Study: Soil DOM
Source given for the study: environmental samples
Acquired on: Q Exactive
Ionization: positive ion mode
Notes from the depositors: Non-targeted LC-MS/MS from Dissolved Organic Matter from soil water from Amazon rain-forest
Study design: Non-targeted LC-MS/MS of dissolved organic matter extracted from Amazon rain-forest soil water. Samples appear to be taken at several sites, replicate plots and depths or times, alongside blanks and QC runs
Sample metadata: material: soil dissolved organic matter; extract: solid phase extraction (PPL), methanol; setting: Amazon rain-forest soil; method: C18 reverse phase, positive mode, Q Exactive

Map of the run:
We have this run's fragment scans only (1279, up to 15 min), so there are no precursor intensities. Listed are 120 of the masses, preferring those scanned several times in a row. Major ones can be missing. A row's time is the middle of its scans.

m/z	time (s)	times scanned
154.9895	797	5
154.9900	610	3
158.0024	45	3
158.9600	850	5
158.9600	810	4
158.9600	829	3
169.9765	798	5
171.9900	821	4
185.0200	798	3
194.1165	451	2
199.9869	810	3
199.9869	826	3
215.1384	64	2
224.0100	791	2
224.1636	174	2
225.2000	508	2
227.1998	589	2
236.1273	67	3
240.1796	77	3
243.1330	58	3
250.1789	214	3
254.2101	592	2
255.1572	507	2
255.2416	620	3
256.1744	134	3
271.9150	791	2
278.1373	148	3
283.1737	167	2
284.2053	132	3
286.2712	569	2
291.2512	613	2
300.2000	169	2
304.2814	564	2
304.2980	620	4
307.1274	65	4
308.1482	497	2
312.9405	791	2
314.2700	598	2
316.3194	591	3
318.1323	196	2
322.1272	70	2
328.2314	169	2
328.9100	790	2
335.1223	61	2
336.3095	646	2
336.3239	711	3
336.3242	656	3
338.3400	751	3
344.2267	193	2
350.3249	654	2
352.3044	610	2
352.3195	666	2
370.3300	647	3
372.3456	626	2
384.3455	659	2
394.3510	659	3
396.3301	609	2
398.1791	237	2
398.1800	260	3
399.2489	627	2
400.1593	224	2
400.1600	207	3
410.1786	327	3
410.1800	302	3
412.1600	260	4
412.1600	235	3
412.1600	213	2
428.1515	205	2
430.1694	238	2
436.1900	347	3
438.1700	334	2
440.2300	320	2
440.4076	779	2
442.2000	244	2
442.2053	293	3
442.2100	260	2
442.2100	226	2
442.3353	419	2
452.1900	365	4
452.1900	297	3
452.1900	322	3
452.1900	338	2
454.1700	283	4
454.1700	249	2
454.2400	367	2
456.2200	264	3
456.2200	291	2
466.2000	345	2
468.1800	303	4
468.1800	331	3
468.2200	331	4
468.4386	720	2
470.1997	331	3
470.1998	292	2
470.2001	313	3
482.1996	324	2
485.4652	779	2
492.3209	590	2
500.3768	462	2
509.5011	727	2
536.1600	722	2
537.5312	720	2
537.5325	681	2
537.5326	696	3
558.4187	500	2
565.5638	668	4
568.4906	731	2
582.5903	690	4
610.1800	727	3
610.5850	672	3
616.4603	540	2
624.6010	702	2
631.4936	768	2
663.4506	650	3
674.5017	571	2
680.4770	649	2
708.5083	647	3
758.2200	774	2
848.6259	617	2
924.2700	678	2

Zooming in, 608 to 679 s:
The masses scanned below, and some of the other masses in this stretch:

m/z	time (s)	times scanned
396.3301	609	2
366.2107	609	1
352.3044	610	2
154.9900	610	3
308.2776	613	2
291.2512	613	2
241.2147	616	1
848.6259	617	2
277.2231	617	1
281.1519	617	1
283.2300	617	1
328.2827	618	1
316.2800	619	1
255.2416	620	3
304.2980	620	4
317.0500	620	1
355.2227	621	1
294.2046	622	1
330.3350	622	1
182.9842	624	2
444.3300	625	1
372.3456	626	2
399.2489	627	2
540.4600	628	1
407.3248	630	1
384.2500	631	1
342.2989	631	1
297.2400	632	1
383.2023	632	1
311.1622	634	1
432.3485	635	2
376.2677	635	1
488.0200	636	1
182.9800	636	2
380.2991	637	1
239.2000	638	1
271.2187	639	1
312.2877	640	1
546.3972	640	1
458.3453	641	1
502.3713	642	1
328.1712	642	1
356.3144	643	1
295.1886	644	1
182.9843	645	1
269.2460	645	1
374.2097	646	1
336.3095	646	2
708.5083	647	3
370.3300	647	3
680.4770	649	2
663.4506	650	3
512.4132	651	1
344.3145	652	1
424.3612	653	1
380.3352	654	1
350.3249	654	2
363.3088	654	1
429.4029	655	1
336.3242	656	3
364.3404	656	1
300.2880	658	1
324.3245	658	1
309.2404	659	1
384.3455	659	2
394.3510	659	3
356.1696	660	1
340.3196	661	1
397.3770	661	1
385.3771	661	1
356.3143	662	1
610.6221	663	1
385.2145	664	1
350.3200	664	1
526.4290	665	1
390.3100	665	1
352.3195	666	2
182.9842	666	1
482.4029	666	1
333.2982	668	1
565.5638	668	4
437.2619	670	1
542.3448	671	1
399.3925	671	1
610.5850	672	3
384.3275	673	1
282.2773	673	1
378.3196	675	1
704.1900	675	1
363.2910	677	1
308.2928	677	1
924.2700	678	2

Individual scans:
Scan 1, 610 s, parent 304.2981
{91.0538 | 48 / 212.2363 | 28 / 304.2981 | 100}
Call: Benzododecinium, CCCCCCCCCCCC[N+](C)(C)Cc1ccccc1 or a close isomer (C21H38N, [M]+). Likely class: Benzene and substituted derivatives.
Fragment ions:
  m/z 304.2981 C21H38N+ precursor
  m/z 212.2363 C14H30N+
  m/z 91.0538 C7H7+

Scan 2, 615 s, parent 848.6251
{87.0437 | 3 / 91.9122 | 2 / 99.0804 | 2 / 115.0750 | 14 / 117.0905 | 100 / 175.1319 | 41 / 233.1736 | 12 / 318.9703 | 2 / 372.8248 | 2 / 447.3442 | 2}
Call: [M+NH4]+ of C42H86O15, probably CC(O)COC(C)COC(C)COC(C)COC(C)COC(C)COC(C)COC(C)COC(C)COC(C)COC(C)COC(C)COC(C)COC(C)CO. Likely class: Organooxygen compounds.
Structure candidates for C42H86O15 [M+NH4]+, most likely first:
  0.78 CC(O)COC(C)COC(C)COC(C)COC(C)COC(C)COC(C)COC(C)COC(C)COC(C)COC(C)COC(C)COC(C)COC(C)CO
  0.22 something else
Fragment ions:
  m/z 233.1736 C12H25O4+
  m/z 175.1319 C9H19O3+
  m/z 117.0905 C6H13O2+
  m/z 115.0750 C6H11O2+

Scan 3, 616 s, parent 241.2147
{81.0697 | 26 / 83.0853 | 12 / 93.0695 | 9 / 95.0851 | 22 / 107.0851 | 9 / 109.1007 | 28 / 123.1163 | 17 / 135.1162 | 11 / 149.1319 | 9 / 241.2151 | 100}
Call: Ion C15H29O2+, likely [M+H]+ of C15H28O2; structure open.
Fragment ions:
  m/z 241.2151 C15H29O2+ precursor
  m/z 123.1163 C9H15+
  m/z 109.1007 C8H13+
  m/z 107.0851 C8H11+
  m/z 95.0851 C7H11+
  m/z 93.0695 C7H9+
  m/z 83.0853 C6H11+
  m/z 81.0697 C6H9+

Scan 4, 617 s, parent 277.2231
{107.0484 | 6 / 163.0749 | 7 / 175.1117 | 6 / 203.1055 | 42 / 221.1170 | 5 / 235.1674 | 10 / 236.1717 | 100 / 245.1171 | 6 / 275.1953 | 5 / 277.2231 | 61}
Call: Tentative composition C15H30N2NaO+. Another ion of the same compound would help confirm this. Some main peaks are unassigned, so the spectrum may be mixed.

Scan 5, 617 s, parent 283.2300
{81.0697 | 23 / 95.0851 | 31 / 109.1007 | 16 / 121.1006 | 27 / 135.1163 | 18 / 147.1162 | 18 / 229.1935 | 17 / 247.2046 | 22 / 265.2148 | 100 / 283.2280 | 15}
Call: By mass alone: 81.0697 C6H9+.

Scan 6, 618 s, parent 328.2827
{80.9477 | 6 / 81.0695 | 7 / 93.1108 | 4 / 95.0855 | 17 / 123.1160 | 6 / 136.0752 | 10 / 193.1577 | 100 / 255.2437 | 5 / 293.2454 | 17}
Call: Tentative composition C19H38NO3+.

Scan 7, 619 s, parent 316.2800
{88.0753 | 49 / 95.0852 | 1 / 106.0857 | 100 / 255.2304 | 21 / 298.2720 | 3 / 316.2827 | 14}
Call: By mass alone: 106.0857 C4H12NO2+, 88.0753 C4H10NO+.

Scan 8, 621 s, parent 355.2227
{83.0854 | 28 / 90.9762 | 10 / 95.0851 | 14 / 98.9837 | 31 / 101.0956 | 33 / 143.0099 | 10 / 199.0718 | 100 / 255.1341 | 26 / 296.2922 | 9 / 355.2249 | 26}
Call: Ion C16H36O6P+, likely [M+H]+ of C16H35O6P; structure open. Likely class: Organic phosphoric acids and derivatives.
Structure candidates for C16H35O6P [M+H]+, most likely first:
  0.22 CCCCOCCOP(=O)(OCCCC)OCCOCCCC (in silico)
  0.78 something else
Fragment ions:
  m/z 355.2249 C16H36O6P+ precursor
  m/z 255.1341 C10H24O5P+
  m/z 199.0718 C6H16O5P+
  m/z 143.0099 C2H8O5P+
  m/z 101.0956 C6H13O+
  m/z 98.9837 H4O4P+
  m/z 95.0851 C7H11+
  m/z 83.0854 C6H11+

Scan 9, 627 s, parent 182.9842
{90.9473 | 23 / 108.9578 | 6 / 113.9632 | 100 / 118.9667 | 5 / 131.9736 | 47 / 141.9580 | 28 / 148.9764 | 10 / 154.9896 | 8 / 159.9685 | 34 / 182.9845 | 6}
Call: Reads as inorganic or metal-containing ion.

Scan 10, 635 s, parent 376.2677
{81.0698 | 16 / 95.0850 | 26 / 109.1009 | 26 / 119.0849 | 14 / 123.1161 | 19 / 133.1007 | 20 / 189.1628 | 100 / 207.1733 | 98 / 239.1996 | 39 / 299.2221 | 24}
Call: Ion C19H38NO6+, likely [M+NH4]+ of C19H34O6; structure open. Likely class: Fatty Acyls.
Fragment ions:
  m/z 239.1996 C15H27O2+
  m/z 189.1628 C14H21+
  m/z 133.1007 C10H13+
  m/z 123.1161 C9H15+
  m/z 119.0849 C9H11+
  m/z 109.1009 C8H13+
  m/z 95.0850 C7H11+
  m/z 81.0698 C6H9+

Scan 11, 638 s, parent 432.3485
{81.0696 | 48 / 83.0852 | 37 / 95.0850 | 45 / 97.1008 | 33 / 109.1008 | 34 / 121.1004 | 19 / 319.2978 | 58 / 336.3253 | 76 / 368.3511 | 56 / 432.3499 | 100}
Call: Tentative composition C24H50NO3S+.
Fragment ions:
  m/z 432.3499 C24H50NO3S+ precursor
  m/z 368.3511 C23H46NO2+
  m/z 336.3253 C22H42NO+
  m/z 319.2978 C22H39O+
  m/z 121.1004 C9H13+
  m/z 109.1008 C8H13+
  m/z 97.1008 C7H13+
  m/z 95.0850 C7H11+
  m/z 83.0852 C6H11+
  m/z 81.0696 C6H9+

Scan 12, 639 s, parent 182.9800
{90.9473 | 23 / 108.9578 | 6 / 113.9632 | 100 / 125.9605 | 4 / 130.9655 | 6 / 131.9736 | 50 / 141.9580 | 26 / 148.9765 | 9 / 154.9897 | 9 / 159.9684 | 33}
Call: Reads as inorganic or metal-containing ion.

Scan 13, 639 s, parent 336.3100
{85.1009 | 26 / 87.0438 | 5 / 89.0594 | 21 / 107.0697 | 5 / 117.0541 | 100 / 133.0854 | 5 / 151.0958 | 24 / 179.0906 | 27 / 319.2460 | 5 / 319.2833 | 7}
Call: Tentatively Triethylene Glycol Monododecyl Ether, CCCCCCCCCCCCOCCOCCOCCO or a related isomer (C18H38O4, [M+NH4]+). Likely class: Organooxygen compounds.
Fragment ions:
  m/z 319.2833 C18H39O4+
  m/z 151.0958 C6H15O4+
  m/z 117.0541 C5H9O3+
  m/z 107.0697 C4H11O3+
  m/z 87.0438 C4H7O2+
  m/z 85.1009 C6H13+

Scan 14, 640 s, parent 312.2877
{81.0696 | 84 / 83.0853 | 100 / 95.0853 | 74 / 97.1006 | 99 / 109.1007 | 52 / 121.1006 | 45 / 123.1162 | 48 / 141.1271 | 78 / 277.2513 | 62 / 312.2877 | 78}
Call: The ion is C19H38NO2+.
Fragment ions:
  m/z 312.2877 C19H38NO2+ precursor
  m/z 277.2513 C19H33O+
  m/z 141.1271 C9H17O+
  m/z 123.1162 C9H15+
  m/z 121.1006 C9H13+
  m/z 109.1007 C8H13+
  m/z 97.1006 C7H13+
  m/z 95.0853 C7H11+
  m/z 83.0853 C6H11+
  m/z 81.0696 C6H9+

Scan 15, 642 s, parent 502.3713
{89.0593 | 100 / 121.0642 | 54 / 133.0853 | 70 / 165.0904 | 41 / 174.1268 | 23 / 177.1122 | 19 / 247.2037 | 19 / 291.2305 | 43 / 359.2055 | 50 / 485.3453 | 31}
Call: The ion is C27H52NO7+. Likely class: Benzene and substituted derivatives.
Fragment ions:
  m/z 485.3453 C27H49O7+
  m/z 359.2055 C18H31O7+
  m/z 247.2037 C17H27O+
  m/z 174.1268 C12H16N+
  m/z 165.0904 C10H13O2+
  m/z 121.0642 C8H9O+

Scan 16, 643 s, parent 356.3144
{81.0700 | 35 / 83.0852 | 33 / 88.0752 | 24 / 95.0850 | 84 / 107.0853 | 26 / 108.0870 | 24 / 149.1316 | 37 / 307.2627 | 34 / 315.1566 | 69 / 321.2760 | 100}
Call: The ion is C21H42NO3+.
Structure candidates for C21H38O3 [M+NH4]+, most likely first:
  0.05 Glycidyl oleate, CCCCCCCCC=CCCCCCCCC(=O)OCC1CO1
  0.04 COC(=O)CC(C)CCC1C(C)(O)CCC2C(C)(C)CCCC21C
  0.04 3-hexadecyl-4-hydroxy-5-methylideneoxolan-2-one, C=C1OC(=O)C(CCCCCCCCCCCCCCCC)C1O
  0.87 something else
Fragment ions:
  m/z 307.2627 C20H35O2+
  m/z 149.1316 C11H17+
  m/z 107.0853 C8H11+
  m/z 95.0850 C7H11+
  m/z 88.0752 C4H10NO+
  m/z 83.0852 C6H11+
  m/z 81.0700 C6H9+

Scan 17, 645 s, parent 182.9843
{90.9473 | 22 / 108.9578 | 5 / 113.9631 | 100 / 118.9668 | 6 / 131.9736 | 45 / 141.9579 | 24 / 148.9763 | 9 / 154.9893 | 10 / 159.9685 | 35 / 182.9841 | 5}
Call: Reads as inorganic or metal-containing ion.

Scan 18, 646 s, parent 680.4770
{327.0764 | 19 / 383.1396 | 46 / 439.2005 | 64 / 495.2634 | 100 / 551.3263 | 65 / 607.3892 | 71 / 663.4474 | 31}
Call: [M+NH4]+ of C42H63O4P, probably Tris(2,4-di-tert-butylphenyl)phosphate, CC(C)(C)c1ccc(OP(=O)(Oc2ccc(C(C)(C)C)cc2C(C)(C)C)Oc2ccc(C(C)(C)C)cc2C(C)(C)C)c(C(C)(C)C)c1. Likely class: Organic phosphoric acids and derivatives.
Structure candidates for C42H63O4P [M+NH4]+, most likely first:
  0.74 Tris(2,4-di-tert-butylphenyl)phosphate, CC(C)(C)c1ccc(OP(=O)(Oc2ccc(C(C)(C)C)cc2C(C)(C)C)Oc2ccc(C(C)(C)C)cc2C(C)(C)C)c(C(C)(C)C)c1
  0.26 something else
Fragment ions:
  m/z 607.3892 C38H56O4P+
  m/z 551.3263 C34H48O4P+
  m/z 495.2634 C30H40O4P+
  m/z 439.2005 C26H32O4P+
  m/z 383.1396 C22H24O4P+
  m/z 327.0764 C18H16O4P+

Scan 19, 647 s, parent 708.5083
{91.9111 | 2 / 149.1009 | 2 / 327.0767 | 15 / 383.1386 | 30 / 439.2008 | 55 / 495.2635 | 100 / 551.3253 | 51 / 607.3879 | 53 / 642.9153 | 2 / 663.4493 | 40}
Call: Losses from the precursor: C2H7N to 663.4493. Formula candidates: C44H71NO4P+ 0.23.

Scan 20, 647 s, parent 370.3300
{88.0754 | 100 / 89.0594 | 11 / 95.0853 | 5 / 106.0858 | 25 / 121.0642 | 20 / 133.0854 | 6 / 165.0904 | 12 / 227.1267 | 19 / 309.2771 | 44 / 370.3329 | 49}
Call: Tentatively the lipid FA 18:1 amide of diethanolamine (C22H43NO3, [M+H]+).
Fragment ions:
  m/z 370.3329 C22H44NO3+ precursor
  m/z 309.2771 C20H37O2+
  m/z 165.0904 C10H13O2+
  m/z 121.0642 C8H9O+
  m/z 106.0858 C4H12NO2+
  m/z 95.0853 C7H11+
  m/z 88.0754 C4H10NO+

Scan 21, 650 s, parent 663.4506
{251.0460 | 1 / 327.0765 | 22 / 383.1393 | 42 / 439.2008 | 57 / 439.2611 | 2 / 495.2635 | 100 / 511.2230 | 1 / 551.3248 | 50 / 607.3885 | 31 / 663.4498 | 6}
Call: Appears at about the same time as scan 18, and the two masses fit one molecule, C42H63O4P, as [M+NH4]+ there and [M+H]+ here. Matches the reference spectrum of Tris(2,4-di-tert-butylphenyl)phosphate. Formula C42H63O4P, ion [M+H]+, structure CC(C)(C)c1ccc(OP(=O)(Oc2ccc(C(C)(C)C)cc2C(C)(C)C)Oc2ccc(C(C)(C)C)cc2C(C)(C)C)c(C(C)(C)C)c1. Belongs to Organic phosphoric acids and derivatives.
Fragment ions:
  m/z 663.4498 C42H64O4P+ precursor
  m/z 607.3885 C38H56O4P+
  m/z 551.3248 C34H48O4P+
  m/z 495.2635 C30H40O4P+
  m/z 439.2008 C26H32O4P+
  m/z 383.1393 C22H24O4P+

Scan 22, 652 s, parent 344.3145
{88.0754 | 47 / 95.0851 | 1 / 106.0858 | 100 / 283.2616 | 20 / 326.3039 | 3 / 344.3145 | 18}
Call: Likely N,N-bis(2-hydroxyethyl)hexadecanamide, CCCCCCCCCCCCCCCC(=O)N(CCO)CCO or a close isomer (C20H41NO3, [M+H]+). Likely class: Fatty Acyls.
Fragment ions:
  m/z 344.3145 C20H42NO3+ precursor
  m/z 283.2616 C18H35O2+
  m/z 106.0858 C4H12NO2+
  m/z 88.0754 C4H10NO+

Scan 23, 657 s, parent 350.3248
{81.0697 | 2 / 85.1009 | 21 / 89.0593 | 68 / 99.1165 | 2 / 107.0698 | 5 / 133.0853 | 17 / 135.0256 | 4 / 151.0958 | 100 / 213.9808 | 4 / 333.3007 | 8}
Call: Tentatively 2-[2-(2-tridecoxyethoxy)ethoxy]ethanol, CCCCCCCCCCCCCOCCOCCOCCO or a related isomer (C19H40O4, [M+NH4]+). Likely class: Organooxygen compounds.
Fragment ions:
  m/z 151.0958 C6H15O4+
  m/z 107.0698 C4H11O3+
  m/z 85.1009 C6H13+

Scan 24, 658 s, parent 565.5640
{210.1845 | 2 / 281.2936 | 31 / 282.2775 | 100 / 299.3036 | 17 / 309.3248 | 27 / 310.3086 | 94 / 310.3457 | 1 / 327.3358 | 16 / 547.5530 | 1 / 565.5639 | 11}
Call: Likely N-[2-(hexadecanoylamino)ethyl]octadecanamide, CCCCCCCCCCCCCCCCCC(=O)NCCNC(=O)CCCCCCCCCCCCCCC or a close isomer (C36H72N2O2, [M+H]+). Likely class: Fatty Acyls.
Fragment ions:
  m/z 565.5639 C36H73N2O2+ precursor
  m/z 327.3358 C20H43N2O+
  m/z 310.3086 C20H40NO+
  m/z 309.3248 C20H41N2+
  m/z 299.3036 C18H39N2O+
  m/z 282.2775 C18H36NO+
  m/z 281.2936 C18H37N2+

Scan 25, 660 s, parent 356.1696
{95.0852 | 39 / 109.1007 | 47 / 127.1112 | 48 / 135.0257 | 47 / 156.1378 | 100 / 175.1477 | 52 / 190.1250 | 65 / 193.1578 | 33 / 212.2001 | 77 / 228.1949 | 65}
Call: Formula candidates: C18H30NO2S2+ 0.88. If right, neutral C18H29NO2S2, [M+H]+. If C18H30NO2S2+: assigned ions: 228.1949 C13H26NO2+, 212.2001 C13H26NO+, 193.1578 C13H21O+, 190.1250 C9H20NOS+, 175.1477 C13H19+, 156.1378 C9H18NO+, 135.0257 C8H7S+, 127.1112 C8H15O+, 109.1007 C8H13+, 95.0852 C7H11+.

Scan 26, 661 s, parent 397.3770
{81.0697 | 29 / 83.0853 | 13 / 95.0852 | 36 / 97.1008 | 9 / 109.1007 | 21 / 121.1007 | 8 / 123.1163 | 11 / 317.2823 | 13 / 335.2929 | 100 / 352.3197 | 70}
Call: Losses from the precursor: C2H7N to 352.3197. By mass alone: 123.1163 C9H15+, 121.1007 C9H13+, 109.1007 C8H13+, 97.1008 C7H13+, 95.0852 C7H11+, 83.0853 C6H11+, 81.0697 C6H9+. Formula candidates: C24H49N2O2+ 0.28.

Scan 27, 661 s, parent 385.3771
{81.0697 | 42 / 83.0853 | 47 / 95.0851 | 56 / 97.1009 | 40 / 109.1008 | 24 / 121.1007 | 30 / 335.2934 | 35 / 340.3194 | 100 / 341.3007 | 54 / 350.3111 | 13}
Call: Losses from the precursor: C2H7N to 340.3194. By mass alone: 121.1007 C9H13+, 109.1008 C8H13+, 97.1009 C7H13+, 95.0851 C7H11+, 83.0853 C6H11+, 81.0697 C6H9+.

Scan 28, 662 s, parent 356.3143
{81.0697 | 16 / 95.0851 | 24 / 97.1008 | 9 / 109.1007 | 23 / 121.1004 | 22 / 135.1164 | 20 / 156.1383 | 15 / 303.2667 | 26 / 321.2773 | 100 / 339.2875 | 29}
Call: The ion is C21H42NO3+.
Fragment ions:
  m/z 339.2875 C21H39O3+
  m/z 321.2773 C21H37O2+
  m/z 303.2667 C21H35O+
  m/z 156.1383 C9H18NO+
  m/z 135.1164 C10H15+
  m/z 121.1004 C9H13+
  m/z 109.1007 C8H13+
  m/z 97.1008 C7H13+
  m/z 95.0851 C7H11+
  m/z 81.0697 C6H9+

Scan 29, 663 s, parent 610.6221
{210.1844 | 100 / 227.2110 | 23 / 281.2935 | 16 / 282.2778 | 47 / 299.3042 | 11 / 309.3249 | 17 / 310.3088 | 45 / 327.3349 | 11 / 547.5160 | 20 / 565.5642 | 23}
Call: Tentative composition C38H80N3O2+.
Structure candidates for C38H76N2O2 [M+NH4]+, most likely first:
  0.47 CCCCCCCCCCCCCCCCCC(=O)NCCNC(=O)CCCCCCCCCCCCCCCCC
  0.53 something else
Fragment ions:
  m/z 565.5642 C36H73N2O2+
  m/z 327.3349 C20H43N2O+
  m/z 310.3088 C20H40NO+
  m/z 309.3249 C20H41N2+
  m/z 299.3042 C18H39N2O+
  m/z 282.2778 C18H36NO+
  m/z 281.2935 C18H37N2+
  m/z 227.2110 C13H27N2O+
  m/z 210.1844 C13H24NO+

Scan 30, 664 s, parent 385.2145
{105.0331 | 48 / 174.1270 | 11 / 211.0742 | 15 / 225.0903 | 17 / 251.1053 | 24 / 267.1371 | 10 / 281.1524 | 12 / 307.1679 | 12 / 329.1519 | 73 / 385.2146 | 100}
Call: Losses from the precursor: C4H8 to 329.1519, C6H6 to 307.1679. Formula candidates: C27H29O2+ 0.77. If C27H29O2+: assigned product ions: 329.1519 C23H21O2+, 307.1679 C21H23O2+, 281.1524 C19H21O2+, 267.1371 C18H19O2+, 251.1053 C17H15O2+, 225.0903 C15H13O2+, 211.0742 C14H11O2+, 105.0331 C7H5O+.

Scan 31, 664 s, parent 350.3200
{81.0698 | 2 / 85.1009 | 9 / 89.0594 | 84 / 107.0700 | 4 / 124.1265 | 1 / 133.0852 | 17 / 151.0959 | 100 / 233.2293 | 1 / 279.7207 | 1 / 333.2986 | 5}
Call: By mass alone: 133.0852 C6H13O3+, 89.0594 C4H9O2+, 85.1009 C6H13+.

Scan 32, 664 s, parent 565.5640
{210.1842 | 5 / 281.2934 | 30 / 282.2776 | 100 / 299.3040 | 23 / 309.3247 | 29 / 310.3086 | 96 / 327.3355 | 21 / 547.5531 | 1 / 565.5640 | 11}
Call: The ion is C36H73N2O2+. Likely class: Fatty Acyls.
Fragment ions:
  m/z 565.5640 C36H73N2O2+ precursor
  m/z 327.3355 C20H43N2O+
  m/z 310.3086 C20H40NO+
  m/z 309.3247 C20H41N2+
  m/z 299.3040 C18H39N2O+
  m/z 282.2776 C18H36NO+
  m/z 281.2934 C18H37N2+
  m/z 210.1842 C13H24NO+

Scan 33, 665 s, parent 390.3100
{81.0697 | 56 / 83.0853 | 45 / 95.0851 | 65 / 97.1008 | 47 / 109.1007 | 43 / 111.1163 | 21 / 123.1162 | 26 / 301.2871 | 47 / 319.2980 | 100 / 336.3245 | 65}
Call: By mass alone: 123.1162 C9H15+, 111.1163 C8H15+, 109.1007 C8H13+, 97.1008 C7H13+, 95.0851 C7H11+, 83.0853 C6H11+, 81.0697 C6H9+.

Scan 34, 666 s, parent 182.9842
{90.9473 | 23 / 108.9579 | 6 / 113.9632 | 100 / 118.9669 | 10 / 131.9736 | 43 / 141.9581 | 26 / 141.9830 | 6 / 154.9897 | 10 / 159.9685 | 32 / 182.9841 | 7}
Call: Reads as inorganic or metal-containing ion.

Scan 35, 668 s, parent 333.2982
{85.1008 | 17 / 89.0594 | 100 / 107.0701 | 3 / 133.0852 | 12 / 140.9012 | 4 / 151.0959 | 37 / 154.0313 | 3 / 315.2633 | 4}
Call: Tentatively 2-[2-(2-tridecoxyethoxy)ethoxy]ethanol, CCCCCCCCCCCCCOCCOCCOCCO or a related isomer (C19H40O4, [M+H]+). Likely class: Organooxygen compounds.
Fragment ions:
  m/z 151.0959 C6H15O4+
  m/z 85.1008 C6H13+

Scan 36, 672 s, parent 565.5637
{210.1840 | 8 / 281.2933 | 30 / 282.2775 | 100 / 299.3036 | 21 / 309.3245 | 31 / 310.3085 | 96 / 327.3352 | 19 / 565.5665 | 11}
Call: Likely N-[2-(hexadecanoylamino)ethyl]octadecanamide, CCCCCCCCCCCCCCCCCC(=O)NCCNC(=O)CCCCCCCCCCCCCCC or a close isomer (C36H72N2O2, [M+H]+). Likely class: Fatty Acyls.
Fragment ions:
  m/z 565.5665 C36H73N2O2+ precursor
  m/z 327.3352 C20H43N2O+
  m/z 310.3085 C20H40NO+
  m/z 309.3245 C20H41N2+
  m/z 299.3036 C18H39N2O+
  m/z 282.2775 C18H36NO+
  m/z 281.2933 C18H37N2+
  m/z 210.1840 C13H24NO+

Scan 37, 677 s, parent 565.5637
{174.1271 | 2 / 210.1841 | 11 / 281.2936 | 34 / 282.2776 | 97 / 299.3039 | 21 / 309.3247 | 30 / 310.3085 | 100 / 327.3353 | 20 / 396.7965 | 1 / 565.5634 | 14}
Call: Likely N-[2-(hexadecanoylamino)ethyl]octadecanamide, CCCCCCCCCCCCCCCCCC(=O)NCCNC(=O)CCCCCCCCCCCCCCC or a close isomer (C36H72N2O2, [M+H]+). Likely class: Fatty Acyls.
Fragment ions:
  m/z 565.5634 C36H73N2O2+ precursor
  m/z 327.3353 C20H43N2O+
  m/z 310.3085 C20H40NO+
  m/z 309.3247 C20H41N2+
  m/z 299.3039 C18H39N2O+
  m/z 282.2776 C18H36NO+
  m/z 281.2936 C18H37N2+
  m/z 210.1841 C13H24NO+

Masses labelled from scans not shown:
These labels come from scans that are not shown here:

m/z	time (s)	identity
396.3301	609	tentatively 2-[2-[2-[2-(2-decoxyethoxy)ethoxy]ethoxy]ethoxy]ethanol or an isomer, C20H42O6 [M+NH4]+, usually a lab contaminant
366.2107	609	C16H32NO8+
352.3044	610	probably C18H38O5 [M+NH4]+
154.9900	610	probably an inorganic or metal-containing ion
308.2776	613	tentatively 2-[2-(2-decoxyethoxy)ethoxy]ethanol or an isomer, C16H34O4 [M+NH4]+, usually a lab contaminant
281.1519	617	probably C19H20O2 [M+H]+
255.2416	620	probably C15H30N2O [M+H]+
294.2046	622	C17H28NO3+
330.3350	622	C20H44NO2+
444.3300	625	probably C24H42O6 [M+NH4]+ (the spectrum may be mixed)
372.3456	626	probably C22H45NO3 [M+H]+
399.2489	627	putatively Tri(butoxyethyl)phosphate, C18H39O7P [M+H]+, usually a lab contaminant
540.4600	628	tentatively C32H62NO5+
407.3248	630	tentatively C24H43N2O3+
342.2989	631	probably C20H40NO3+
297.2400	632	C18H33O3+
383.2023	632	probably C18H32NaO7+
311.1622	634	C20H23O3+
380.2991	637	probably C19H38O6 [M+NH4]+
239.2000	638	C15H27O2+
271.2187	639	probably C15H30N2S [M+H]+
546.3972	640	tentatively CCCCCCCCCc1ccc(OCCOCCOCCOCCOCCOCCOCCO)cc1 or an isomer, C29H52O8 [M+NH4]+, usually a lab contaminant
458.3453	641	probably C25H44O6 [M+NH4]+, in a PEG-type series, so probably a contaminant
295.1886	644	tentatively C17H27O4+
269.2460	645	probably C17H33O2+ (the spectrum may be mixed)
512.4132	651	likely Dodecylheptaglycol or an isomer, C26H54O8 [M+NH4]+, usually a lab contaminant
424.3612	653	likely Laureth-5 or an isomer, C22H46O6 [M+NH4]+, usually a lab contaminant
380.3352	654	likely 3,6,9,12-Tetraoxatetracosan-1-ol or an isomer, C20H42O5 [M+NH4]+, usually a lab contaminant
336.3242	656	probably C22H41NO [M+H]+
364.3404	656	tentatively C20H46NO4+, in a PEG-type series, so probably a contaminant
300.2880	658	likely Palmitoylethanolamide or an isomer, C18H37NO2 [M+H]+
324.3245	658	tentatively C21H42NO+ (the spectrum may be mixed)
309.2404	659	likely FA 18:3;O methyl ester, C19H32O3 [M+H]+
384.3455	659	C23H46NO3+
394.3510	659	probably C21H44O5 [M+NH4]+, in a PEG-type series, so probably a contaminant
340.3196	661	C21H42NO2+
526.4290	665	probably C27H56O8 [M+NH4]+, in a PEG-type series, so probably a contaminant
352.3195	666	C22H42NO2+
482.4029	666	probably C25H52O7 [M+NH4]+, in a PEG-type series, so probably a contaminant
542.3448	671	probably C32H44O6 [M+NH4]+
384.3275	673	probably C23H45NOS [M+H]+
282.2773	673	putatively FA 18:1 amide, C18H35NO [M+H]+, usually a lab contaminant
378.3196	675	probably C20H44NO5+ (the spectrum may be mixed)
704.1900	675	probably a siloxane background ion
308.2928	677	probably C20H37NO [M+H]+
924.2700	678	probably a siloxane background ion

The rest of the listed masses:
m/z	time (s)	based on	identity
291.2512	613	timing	probably [M+H]+ of the molecule that gives 308.2776 (tentatively 2-[2-(2-decoxyethoxy)ethoxy]ethanol or an isomer), usually a lab contaminant
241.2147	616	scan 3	probably C15H28O2 [M+H]+
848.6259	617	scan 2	likely CC(O)COC(C)COC(C)COC(C)COC(C)COC(C)COC(C)COC(C)COC(C)COC(C)COC(C)COC(C)COC(C)COC(C)CO, C42H86O15 [M+NH4]+, usually a lab contaminant
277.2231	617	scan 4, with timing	probably [M+Na]+ of the molecule that gives 255.2416 (C15H30N2O)
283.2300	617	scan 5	unknown
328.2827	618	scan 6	tentatively C19H38NO3+
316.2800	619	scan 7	unknown
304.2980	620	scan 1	Benzododecinium or an isomer, C21H38N [M]+, usually a lab contaminant
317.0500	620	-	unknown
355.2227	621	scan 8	probably C16H35O6P [M+H]+
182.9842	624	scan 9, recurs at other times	probably an inorganic or metal-containing ion (perhaps background, or a peak's tail)
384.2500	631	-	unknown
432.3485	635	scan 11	tentatively C24H50NO3S+
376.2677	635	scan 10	probably C19H34O6 [M+NH4]+
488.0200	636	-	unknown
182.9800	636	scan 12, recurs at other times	probably an inorganic or metal-containing ion (perhaps background, or a peak's tail)
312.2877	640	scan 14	C19H38NO2+
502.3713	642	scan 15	C27H52NO7+, in a PEG-type series, so probably a contaminant
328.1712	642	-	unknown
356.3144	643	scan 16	C21H42NO3+
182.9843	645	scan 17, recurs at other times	probably an inorganic or metal-containing ion (perhaps background, or a peak's tail)
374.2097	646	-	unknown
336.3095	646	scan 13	tentatively Triethylene Glycol Monododecyl Ether or an isomer, C18H38O4 [M+NH4]+, usually a lab contaminant
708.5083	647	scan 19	unknown
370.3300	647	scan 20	tentatively FA 18:1 amide of diethanolamine, C22H43NO3 [M+H]+, usually a lab contaminant
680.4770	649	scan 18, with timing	probably [M+NH4]+ of the molecule that gives 663.4506 (putatively Tris(2,4-di-tert-butylphenyl)phosphate), usually a lab contaminant
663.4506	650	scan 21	putatively Tris(2,4-di-tert-butylphenyl)phosphate, C42H63O4P [M+H]+, usually a lab contaminant
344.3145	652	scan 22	likely N,N-bis(2-hydroxyethyl)hexadecanamide or an isomer, C20H41NO3 [M+H]+, usually a lab contaminant
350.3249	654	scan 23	tentatively 2-[2-(2-tridecoxyethoxy)ethoxy]ethanol or an isomer, C19H40O4 [M+NH4]+, usually a lab contaminant
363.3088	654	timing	probably [M+H]+ of the molecule that gives 380.3352 (likely 3,6,9,12-Tetraoxatetracosan-1-ol or an isomer), usually a lab contaminant
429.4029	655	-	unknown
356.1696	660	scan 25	unknown
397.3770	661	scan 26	unknown
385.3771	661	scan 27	unknown
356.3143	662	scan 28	C21H42NO3+
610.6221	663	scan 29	tentatively C38H80N3O2+
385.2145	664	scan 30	unknown
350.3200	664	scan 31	unknown
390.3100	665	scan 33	unknown
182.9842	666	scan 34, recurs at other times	probably an inorganic or metal-containing ion (perhaps background, or a peak's tail)
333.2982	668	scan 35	tentatively 2-[2-(2-tridecoxyethoxy)ethoxy]ethanol or an isomer, C19H40O4 [M+H]+, usually a lab contaminant
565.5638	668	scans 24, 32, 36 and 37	likely N-[2-(hexadecanoylamino)ethyl]octadecanamide or an isomer, C36H72N2O2 [M+H]+, usually a lab contaminant
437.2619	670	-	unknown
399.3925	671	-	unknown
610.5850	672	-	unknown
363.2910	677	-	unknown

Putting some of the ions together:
- At 613 s, 2 masses probably come from one molecule, tentatively 2-[2-(2-decoxyethoxy)ethoxy]ethanol or an isomer (C16H34O4), usually a lab contaminant: 308.2776 [M+NH4]+ and 291.2512 [M+H]+.
- At 620 s, 2 masses probably come from one molecule, C15H30N2O: 255.2416 [M+H]+ and 277.2231 [M+Na]+.
- At 650 s, 2 masses probably come from one molecule, putatively Tris(2,4-di-tert-butylphenyl)phosphate (C42H63O4P), usually a lab contaminant: 663.4506 [M+H]+ and 680.4770 [M+NH4]+.
- At 654 s, 2 masses probably come from one molecule, likely 3,6,9,12-Tetraoxatetracosan-1-ol or an isomer (C20H42O5), usually a lab contaminant: 380.3352 [M+NH4]+ and 363.3088 [M+H]+.